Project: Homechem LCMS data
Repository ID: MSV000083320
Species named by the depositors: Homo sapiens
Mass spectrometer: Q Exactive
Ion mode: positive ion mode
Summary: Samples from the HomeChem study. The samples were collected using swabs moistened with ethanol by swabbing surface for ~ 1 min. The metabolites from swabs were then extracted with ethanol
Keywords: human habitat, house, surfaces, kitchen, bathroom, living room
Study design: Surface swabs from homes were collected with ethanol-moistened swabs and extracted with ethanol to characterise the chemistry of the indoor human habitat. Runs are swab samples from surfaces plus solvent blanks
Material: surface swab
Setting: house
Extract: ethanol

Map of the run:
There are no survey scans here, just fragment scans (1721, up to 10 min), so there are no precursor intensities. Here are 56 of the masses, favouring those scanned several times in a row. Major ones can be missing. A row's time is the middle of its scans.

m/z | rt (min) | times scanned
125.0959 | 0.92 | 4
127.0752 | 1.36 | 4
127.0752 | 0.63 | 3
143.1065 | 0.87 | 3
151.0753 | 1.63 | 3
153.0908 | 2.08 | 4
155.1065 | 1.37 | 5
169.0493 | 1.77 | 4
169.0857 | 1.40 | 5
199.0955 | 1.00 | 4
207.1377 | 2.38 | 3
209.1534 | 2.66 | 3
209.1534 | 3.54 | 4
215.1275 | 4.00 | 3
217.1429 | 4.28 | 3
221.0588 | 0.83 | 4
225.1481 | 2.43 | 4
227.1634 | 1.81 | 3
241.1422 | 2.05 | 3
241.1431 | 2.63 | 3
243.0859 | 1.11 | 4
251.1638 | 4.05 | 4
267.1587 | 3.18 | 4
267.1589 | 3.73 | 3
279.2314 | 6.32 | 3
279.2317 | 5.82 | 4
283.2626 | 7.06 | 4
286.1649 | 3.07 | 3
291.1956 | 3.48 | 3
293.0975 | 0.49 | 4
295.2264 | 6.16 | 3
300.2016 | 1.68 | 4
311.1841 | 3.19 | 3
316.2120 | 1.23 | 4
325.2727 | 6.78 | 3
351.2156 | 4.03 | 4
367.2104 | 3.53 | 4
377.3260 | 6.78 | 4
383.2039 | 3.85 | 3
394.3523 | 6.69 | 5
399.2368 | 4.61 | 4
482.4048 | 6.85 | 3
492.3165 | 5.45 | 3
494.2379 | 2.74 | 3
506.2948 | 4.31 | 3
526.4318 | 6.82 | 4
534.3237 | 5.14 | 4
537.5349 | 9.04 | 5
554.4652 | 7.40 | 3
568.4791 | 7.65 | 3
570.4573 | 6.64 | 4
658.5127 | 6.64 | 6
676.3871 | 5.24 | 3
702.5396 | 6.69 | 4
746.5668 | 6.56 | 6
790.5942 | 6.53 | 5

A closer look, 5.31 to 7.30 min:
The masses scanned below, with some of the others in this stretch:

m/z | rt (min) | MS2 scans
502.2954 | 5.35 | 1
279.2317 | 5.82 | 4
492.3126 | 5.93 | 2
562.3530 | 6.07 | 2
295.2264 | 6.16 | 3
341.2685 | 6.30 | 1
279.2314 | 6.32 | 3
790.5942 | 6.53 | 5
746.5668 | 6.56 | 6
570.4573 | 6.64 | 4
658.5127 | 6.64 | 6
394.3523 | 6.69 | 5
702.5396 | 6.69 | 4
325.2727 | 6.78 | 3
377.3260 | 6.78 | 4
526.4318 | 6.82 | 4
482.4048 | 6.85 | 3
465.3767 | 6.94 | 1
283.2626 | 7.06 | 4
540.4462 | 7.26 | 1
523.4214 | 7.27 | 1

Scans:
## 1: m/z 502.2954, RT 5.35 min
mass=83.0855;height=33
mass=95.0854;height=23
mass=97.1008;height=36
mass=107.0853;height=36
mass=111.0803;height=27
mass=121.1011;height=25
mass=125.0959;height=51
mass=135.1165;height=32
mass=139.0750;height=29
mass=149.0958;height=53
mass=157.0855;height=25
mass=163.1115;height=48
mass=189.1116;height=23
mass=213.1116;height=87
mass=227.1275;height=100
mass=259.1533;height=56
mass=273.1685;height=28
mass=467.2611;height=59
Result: By mass alone: 163.1115 C11H15O+, 157.0855 C8H13O3+, 149.0958 C10H13O+, 135.1165 C10H15+, 111.0803 C7H11O+, 107.0853 C8H11+, 97.1008 C7H13+, 95.0854 C7H11+, 83.0855 C6H11+.

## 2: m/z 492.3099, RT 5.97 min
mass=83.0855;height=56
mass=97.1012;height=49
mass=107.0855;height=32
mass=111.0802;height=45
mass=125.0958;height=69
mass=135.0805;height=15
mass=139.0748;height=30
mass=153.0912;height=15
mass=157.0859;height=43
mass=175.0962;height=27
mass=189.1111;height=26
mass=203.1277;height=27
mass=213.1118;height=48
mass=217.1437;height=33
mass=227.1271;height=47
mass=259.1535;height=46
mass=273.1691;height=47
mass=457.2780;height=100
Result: By mass alone: 157.0859 C8H13O3+, 153.0912 C9H13O2+, 111.0802 C7H11O+, 107.0855 C8H11+, 97.1012 C7H13+, 83.0855 C6H11+.

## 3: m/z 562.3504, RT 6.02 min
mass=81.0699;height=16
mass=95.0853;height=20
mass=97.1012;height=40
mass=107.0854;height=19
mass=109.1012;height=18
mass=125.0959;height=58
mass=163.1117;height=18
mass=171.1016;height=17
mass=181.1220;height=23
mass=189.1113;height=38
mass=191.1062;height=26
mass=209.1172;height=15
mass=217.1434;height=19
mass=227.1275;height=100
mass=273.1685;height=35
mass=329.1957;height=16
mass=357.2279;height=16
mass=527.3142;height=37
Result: Precursor loses H2O + NH3 to 527.3142. By mass alone: 171.1016 C9H15O3+, 163.1117 C11H15O+, 109.1012 C8H13+, 107.0854 C8H11+, 97.1012 C7H13+, 95.0853 C7H11+, 81.0699 C6H9+. Formula candidates: C28H53NO8P+, score 0.20; C35H48NO5+, score 0.10.

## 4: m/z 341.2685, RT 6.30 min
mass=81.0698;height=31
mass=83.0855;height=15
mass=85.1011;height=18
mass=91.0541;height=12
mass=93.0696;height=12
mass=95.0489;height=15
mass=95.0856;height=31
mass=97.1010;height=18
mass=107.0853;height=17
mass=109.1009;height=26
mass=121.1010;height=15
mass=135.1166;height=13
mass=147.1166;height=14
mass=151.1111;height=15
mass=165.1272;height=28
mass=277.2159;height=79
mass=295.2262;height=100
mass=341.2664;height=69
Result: A weak lead: FA 18:2;O2 ethyl ester, C20H36O4, [M+H]+.
Peak formulas, by exact mass:
  81.0698 C6H9+
  83.0855 C6H11+
  85.1011 C6H13+
  91.0541 C7H7+
  93.0696 C7H9+
  95.0489 C6H7O+
  95.0856 C7H11+
  97.1010 C7H13+
  107.0853 C8H11+
  109.1009 C8H13+
  135.1166 C10H15+
  147.1166 C11H15+
  151.1111 C10H15O+
  165.1272 C11H17O+
  277.2159 C18H29O2+
  295.2262 C18H31O3+
  341.2664 C20H37O4+ (precursor)

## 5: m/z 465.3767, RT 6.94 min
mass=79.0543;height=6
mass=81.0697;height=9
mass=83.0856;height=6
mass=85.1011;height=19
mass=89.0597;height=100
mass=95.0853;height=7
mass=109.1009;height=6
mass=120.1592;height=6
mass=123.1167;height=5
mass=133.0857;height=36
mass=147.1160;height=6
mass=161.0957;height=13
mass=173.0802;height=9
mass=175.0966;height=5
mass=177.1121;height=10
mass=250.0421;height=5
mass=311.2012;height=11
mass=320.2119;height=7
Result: Ion C25H53O7+, likely [M+H]+ of C25H52O7; structure open.
Peak formulas, by exact mass:
  79.0543 C6H7+
  81.0697 C6H9+
  83.0856 C6H11+
  85.1011 C6H13+
  95.0853 C7H11+
  109.1009 C8H13+
  123.1167 C9H15+
  147.1160 C11H15+
  161.0957 C11H13O+
  173.0802 C8H13O4+
  175.0966 C8H15O4+
Candidates for C25H52O7 [M+H]+, with the chance of each:
  CCCCCCCCCCOCC(C)OCC(C)OCC(C)OCCOCCOCCO (in silico) (0.09)
  CCCCCCCCCCOCCOCCOCCOCCOCCOCCOC(C)C (0.08)
  CCCCCCCCCCCCCOCCOCCOCCOCCOCCOCCO (0.07)
  CCCCCCCCCCCOCC(C)OCC(C)OCCOCCOCCOCCO (in silico) (0.03)
  none of these (0.73)

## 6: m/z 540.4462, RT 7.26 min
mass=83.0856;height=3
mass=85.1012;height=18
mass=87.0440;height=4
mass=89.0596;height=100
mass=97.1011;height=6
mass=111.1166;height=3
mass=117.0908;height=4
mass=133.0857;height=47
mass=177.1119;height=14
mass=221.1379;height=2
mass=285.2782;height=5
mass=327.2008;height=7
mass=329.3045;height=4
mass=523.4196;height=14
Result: Tentatively CCCCCCCCCCCCCCOCCOCCOCCOCCOCCOCCOCCO or a related isomer (C28H58O8, [M+NH4]+).
Peak formulas, by exact mass:
  85.1012 C6H13+
  97.1011 C7H13+
  117.0908 C6H13O2+
  285.2782 C18H37O2+
  327.2008 C14H31O8+
  523.4196 C28H59O8+

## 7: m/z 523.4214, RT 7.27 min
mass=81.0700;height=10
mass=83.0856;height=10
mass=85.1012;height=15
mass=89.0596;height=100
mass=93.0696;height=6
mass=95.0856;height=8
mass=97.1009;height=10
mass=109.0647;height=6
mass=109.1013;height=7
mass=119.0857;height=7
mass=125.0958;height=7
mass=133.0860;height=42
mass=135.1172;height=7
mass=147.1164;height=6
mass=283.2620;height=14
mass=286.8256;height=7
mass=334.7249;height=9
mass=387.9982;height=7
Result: Appears at about the same time as scan 6, and the two masses fit one molecule, C28H58O8, as [M+NH4]+ there and [M+H]+ here. That would make the ion C28H59O8+.
Peak formulas, by exact mass:
  81.0700 C6H9+
  83.0856 C6H11+
  85.1012 C6H13+
  93.0696 C7H9+
  95.0856 C7H11+
  97.1009 C7H13+
  109.0647 C7H9O+
  109.1013 C8H13+
  119.0857 C9H11+
  135.1172 C10H15+
  147.1164 C11H15+
  283.2620 C18H35O2+
Candidates for C28H58O8 [M+H]+, with the chance of each:
  CCCCCCCCCCCCCCOCCOCCOCCOCCOCCOCCOCCO (0.43)
  none of these (0.57)

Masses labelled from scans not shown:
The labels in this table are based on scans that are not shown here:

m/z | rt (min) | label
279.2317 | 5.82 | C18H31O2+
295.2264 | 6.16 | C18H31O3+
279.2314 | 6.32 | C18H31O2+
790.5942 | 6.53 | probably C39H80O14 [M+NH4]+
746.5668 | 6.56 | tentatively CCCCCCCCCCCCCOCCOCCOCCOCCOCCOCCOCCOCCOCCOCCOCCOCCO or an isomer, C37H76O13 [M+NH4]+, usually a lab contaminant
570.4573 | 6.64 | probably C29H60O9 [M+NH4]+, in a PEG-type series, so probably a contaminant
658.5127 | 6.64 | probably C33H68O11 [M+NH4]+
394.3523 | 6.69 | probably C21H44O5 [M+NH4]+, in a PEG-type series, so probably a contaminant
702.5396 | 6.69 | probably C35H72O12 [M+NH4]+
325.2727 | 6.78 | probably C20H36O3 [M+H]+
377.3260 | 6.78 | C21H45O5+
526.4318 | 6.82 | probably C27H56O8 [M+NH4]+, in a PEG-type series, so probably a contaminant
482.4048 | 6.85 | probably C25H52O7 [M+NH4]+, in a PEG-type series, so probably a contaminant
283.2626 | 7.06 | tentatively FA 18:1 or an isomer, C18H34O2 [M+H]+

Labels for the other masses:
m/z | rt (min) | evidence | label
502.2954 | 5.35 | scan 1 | not assigned
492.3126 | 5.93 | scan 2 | not assigned
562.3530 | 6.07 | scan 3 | not assigned
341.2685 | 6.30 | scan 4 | tentatively FA 18:2;O2 ethyl ester, C20H36O4 [M+H]+
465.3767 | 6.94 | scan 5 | probably C25H52O7 [M+H]+
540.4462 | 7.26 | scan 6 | tentatively CCCCCCCCCCCCCCOCCOCCOCCOCCOCCOCCOCCO or an isomer, C28H58O8 [M+NH4]+, usually a lab contaminant
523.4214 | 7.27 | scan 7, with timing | probably [M+H]+ of the molecule that gives 540.4462 (tentatively CCCCCCCCCCCCCCOCCOCCOCCOCCOCCOCCOCCO or an isomer), usually a lab contaminant

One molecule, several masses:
- At 7.26 min, 2 masses probably come from one molecule, tentatively CCCCCCCCCCCCCCOCCOCCOCCOCCOCCOCCOCCO or an isomer (C28H58O8), usually a lab contaminant: 540.4462 [M+NH4]+ and 523.4214 [M+H]+.